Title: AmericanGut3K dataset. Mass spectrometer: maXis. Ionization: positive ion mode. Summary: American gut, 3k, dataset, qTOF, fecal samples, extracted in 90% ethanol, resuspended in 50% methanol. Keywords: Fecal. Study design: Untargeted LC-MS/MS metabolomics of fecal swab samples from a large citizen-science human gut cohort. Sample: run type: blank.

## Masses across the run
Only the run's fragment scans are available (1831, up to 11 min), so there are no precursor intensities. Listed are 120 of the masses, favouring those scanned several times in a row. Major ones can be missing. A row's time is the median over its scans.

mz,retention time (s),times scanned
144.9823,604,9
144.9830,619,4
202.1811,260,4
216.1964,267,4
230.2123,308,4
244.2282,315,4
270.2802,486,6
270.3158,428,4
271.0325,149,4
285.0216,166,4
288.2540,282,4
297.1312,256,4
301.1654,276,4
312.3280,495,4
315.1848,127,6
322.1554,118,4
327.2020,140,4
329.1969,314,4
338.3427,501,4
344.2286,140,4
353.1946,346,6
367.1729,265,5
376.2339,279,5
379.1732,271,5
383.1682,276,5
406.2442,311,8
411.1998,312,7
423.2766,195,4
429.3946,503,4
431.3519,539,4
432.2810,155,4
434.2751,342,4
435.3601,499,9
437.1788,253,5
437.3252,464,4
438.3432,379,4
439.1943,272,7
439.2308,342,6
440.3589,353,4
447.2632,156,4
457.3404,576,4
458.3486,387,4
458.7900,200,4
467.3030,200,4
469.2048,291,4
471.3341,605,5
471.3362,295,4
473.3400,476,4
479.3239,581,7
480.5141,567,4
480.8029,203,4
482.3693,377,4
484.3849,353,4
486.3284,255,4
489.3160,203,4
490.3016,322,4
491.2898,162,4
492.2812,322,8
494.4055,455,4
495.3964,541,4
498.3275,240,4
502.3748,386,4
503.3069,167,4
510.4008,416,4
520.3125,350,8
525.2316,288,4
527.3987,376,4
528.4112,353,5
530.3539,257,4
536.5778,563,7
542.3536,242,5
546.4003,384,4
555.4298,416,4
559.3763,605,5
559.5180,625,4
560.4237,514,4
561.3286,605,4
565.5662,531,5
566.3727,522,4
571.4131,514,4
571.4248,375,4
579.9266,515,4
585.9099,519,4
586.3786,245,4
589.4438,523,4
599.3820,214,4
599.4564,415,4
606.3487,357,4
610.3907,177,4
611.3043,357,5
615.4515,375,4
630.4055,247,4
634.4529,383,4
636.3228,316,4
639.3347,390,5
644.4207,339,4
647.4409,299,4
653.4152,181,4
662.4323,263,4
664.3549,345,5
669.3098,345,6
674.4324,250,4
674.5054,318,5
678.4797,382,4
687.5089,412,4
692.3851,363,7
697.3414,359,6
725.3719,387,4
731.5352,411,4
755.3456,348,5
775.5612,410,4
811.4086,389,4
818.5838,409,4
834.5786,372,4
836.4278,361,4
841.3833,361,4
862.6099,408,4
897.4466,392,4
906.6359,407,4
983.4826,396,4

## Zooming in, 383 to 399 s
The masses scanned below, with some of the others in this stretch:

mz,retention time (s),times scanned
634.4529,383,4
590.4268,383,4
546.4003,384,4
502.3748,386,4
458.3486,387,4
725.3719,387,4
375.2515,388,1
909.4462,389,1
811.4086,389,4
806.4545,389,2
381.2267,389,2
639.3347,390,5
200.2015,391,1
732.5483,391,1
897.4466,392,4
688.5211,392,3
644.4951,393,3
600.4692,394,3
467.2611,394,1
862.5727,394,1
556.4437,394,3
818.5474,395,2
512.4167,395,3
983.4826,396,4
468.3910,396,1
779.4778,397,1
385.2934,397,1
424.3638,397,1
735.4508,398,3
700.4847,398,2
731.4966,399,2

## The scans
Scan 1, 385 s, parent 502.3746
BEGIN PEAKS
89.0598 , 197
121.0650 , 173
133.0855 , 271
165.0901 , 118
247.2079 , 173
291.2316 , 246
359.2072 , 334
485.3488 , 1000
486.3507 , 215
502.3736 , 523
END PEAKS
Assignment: Ion C27H52NO7+, likely [M+NH4]+ of C27H48O7; structure open. Likely class: Benzene and substituted derivatives.
Ranked candidates for C27H48O7 [M+NH4]+:
  CCCCCCC(C)(C)c1ccc(OCCOCCOCCOCCOCCOCCO)cc1: 0.13
  CCCCCCCCCc1ccc(OCCOCCOCCOCCOCCOCCO)cc1: 0.12
  something else: 0.75
Peaks:
  m/z 121.0650 C8H9O+
  m/z 165.0901 C10H13O2+
  m/z 359.2072 C18H31O7+
  m/z 485.3488 C27H49O7+
  m/z 502.3736 C27H52NO7+ (precursor)

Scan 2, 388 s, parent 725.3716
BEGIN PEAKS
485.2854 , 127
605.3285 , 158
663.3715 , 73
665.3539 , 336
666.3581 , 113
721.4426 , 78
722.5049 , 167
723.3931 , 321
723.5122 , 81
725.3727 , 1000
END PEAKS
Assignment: Tentative composition C35H58NaO14+. A better scan would help confirm this.
Peaks:
  m/z 485.2854 C27H42NaO6+
  m/z 663.3715 C34H56NaO11+
  m/z 665.3539 C35H53O12+
  m/z 725.3727 C35H58NaO14+ (precursor)

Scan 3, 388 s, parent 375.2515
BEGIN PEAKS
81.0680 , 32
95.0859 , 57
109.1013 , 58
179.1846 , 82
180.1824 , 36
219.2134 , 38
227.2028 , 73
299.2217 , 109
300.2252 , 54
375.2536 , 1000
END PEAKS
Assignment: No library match. No formula scored well. Low-mass fragments fit 109.1013 C8H13+, 95.0859 C7H11+.

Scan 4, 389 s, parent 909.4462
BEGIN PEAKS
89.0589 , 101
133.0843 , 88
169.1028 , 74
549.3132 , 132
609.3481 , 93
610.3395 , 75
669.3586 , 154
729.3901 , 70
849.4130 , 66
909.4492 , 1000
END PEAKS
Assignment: Tentative composition C44H70NaO18+.

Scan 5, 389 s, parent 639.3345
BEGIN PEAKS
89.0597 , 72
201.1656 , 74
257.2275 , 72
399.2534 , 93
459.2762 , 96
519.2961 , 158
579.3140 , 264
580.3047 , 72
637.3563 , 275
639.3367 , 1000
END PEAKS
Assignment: Tentative composition C31H52NaO12+. A better scan would help confirm this.
Peaks:
  m/z 89.0597 C4H9O2+
  m/z 257.2275 C19H29+
  m/z 459.2762 C20H43O11+
  m/z 519.2961 C29H43O8+
  m/z 639.3367 C31H52NaO12+ (precursor)

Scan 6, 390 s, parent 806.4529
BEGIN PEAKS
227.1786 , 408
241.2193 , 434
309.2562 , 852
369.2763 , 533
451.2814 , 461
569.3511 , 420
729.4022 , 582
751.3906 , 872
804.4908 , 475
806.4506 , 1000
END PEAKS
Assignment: Tentative composition C39H68NO16+.
Peaks:
  m/z 227.1786 C17H23+
  m/z 309.2562 C23H33+
  m/z 369.2763 C25H37O2+
  m/z 569.3511 C27H53O12+
  m/z 729.4022 C37H61O14+
  m/z 806.4506 C39H68NO16+ (precursor)

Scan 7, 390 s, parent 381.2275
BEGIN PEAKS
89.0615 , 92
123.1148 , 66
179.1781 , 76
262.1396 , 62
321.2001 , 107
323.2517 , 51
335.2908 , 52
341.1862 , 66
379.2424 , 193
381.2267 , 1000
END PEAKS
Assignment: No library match. No formula scored well.

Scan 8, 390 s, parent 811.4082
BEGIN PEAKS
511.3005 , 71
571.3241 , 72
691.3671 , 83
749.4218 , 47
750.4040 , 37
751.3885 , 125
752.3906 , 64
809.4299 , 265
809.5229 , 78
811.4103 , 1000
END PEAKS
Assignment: Tentative composition C39H64NaO16+. A better scan would help confirm this.
Peaks:
  m/z 511.3005 C29H44NaO6+
  m/z 571.3241 C31H48NaO8+
  m/z 752.3906 C37H61NaO14+•
  m/z 811.4103 C39H64NaO16+ (precursor)

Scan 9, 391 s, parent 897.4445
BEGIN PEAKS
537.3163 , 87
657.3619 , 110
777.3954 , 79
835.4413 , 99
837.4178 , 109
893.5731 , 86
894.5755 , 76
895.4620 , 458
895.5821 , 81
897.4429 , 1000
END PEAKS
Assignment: Tentative composition C43H70NaO18+. A better scan would help confirm this.

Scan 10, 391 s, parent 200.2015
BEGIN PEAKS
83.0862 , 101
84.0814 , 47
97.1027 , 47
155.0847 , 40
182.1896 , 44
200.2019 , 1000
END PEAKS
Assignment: Ion C12H26NO+, likely [M+H]+ of C12H25NO; structure open.
Ranked candidates for C12H25NO [M+H]+:
  CCCCCC=CCCCNCCO (in silico): 0.14
  something else: 0.86
Peaks:
  m/z 83.0862 C6H11+
  m/z 84.0814 C5H10N+
  m/z 182.1896 C12H24N+
  m/z 200.2019 C12H26NO+ (precursor)

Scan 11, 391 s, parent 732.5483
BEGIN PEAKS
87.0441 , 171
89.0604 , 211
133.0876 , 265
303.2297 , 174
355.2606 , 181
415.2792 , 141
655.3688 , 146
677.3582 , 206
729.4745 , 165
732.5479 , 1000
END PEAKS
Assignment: Tentative composition C36H78NO13+.

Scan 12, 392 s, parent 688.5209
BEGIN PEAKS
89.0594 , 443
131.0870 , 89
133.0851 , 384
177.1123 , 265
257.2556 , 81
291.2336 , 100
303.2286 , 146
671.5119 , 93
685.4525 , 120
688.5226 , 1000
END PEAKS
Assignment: Ion C34H74NO12+, likely [M+NH4]+ of C34H70O12; structure open.

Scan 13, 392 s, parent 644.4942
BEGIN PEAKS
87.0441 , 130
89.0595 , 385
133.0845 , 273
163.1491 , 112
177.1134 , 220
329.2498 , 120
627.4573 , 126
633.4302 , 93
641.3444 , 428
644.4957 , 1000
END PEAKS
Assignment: Tentative composition C32H70NO11+.

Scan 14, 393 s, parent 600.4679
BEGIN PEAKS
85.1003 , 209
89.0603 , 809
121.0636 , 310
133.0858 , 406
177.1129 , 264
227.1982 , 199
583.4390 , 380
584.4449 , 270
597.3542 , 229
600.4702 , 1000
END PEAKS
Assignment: Tentatively Polidocanol, CCCCCCCCCCCCOCCOCCOCCOCCOCCOCCOCCOCCOCCO or a related isomer (C30H62O10, [M+NH4]+). Likely class: Organooxygen compounds.
Peaks:
  m/z 85.1003 C6H13+
  m/z 89.0603 C4H9O2+
  m/z 121.0636 C8H9O+
  m/z 583.4390 C30H63O10+
  m/z 600.4702 C30H66NO10+ (precursor)

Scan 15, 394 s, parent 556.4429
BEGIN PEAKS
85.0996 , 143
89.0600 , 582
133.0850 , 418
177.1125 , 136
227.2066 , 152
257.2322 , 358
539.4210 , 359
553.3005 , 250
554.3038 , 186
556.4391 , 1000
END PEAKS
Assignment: Ion C28H62NO9+, likely [M+NH4]+ of C28H58O9; structure open.

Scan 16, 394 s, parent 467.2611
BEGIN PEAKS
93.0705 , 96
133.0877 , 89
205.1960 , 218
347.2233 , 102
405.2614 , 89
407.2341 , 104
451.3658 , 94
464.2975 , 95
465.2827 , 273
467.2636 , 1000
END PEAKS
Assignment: Tentative composition C23H40NaO8+. A better scan would help confirm this.

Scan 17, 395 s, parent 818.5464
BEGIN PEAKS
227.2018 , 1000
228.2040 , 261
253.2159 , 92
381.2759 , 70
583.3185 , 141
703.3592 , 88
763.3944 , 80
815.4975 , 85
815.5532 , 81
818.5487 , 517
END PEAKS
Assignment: The ion is C39H80NO16+. A better scan would help confirm this.

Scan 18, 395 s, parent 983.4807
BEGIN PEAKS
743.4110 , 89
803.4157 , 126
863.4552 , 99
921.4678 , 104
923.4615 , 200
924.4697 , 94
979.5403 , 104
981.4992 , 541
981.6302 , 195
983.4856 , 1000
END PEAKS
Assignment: Tentative composition C47H76NaO20+. A better scan would help confirm this.

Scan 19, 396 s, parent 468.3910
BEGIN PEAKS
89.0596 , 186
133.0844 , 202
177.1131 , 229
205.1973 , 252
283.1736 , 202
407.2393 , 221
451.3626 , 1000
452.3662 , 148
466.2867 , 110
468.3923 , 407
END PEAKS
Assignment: Ion C24H54NO7+, likely [M+NH4]+ of C24H50O7; structure open. A better scan would help confirm this.
Ranked candidates for C24H50O7 [M+NH4]+:
  Hexaethylene glycol monododecyl ether, CCCCCCCCCCCCOCCOCCOCCOCCOCCOCCO: 0.27
  something else: 0.73
Peaks:
  m/z 283.1736 C12H27O7+
  m/z 451.3626 C24H51O7+
  m/z 468.3923 C24H54NO7+ (precursor)

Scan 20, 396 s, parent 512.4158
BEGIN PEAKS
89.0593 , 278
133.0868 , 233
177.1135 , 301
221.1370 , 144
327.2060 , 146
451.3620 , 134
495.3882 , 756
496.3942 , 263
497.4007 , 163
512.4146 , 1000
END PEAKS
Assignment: Tentative composition C26H58NO8+.
Peaks:
  m/z 89.0593 C4H9O2+
  m/z 221.1370 C10H21O5+
  m/z 451.3620 C24H51O7+
  m/z 495.3882 C26H55O8+
  m/z 512.4146 C26H58NO8+ (precursor)

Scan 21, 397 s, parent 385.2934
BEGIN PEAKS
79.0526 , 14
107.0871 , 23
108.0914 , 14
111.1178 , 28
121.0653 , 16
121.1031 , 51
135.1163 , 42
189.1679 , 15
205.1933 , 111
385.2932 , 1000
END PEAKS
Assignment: Tentative composition C22H41O5+. A better scan would help confirm this.

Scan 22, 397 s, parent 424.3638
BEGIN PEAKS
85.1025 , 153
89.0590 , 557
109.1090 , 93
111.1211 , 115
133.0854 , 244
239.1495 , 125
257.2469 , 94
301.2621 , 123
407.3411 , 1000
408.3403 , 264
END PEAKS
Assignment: Tentative composition C22H50NO6+. Another ion of the same compound would help confirm this.

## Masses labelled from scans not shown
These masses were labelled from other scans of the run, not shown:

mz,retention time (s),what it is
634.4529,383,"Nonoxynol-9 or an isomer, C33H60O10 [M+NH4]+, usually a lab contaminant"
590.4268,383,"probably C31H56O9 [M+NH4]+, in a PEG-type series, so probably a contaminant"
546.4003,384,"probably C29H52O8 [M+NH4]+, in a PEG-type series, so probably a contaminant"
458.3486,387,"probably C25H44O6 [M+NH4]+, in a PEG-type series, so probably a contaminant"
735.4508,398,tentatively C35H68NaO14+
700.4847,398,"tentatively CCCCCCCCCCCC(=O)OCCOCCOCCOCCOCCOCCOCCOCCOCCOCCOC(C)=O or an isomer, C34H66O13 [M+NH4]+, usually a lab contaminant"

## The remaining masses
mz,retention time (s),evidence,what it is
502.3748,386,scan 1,"probably C27H48O7 [M+NH4]+, in a PEG-type series, so probably a contaminant"
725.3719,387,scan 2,tentatively C35H58NaO14+
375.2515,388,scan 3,unknown
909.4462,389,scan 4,tentatively C44H70NaO18+
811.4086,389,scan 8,tentatively C39H64NaO16+
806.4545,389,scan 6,tentatively C39H68NO16+
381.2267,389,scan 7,unknown
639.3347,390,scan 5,tentatively C31H52NaO12+
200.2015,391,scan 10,probably C12H25NO [M+H]+
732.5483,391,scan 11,"tentatively C36H78NO13+, in a PEG-type series, so probably a contaminant"
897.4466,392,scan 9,tentatively C43H70NaO18+
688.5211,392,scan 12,"probably C34H70O12 [M+NH4]+, in a PEG-type series, so probably a contaminant"
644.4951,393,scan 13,"tentatively C32H70NO11+, in a PEG-type series, so probably a contaminant"
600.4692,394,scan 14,"tentatively Polidocanol or an isomer, C30H62O10 [M+NH4]+, usually a lab contaminant"
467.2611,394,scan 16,tentatively C23H40NaO8+
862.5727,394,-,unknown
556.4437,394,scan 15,"probably C28H58O9 [M+NH4]+, in a PEG-type series, so probably a contaminant"
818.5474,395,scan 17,probably C39H80NO16+
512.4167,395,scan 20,"tentatively C26H58NO8+, in a PEG-type series, so probably a contaminant"
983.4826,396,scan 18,tentatively C47H76NaO20+
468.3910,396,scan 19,"probably C24H50O7 [M+NH4]+, in a PEG-type series, so probably a contaminant"
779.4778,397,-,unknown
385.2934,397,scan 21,tentatively C22H41O5+
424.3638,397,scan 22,"tentatively C22H50NO6+, in a PEG-type series, so probably a contaminant"
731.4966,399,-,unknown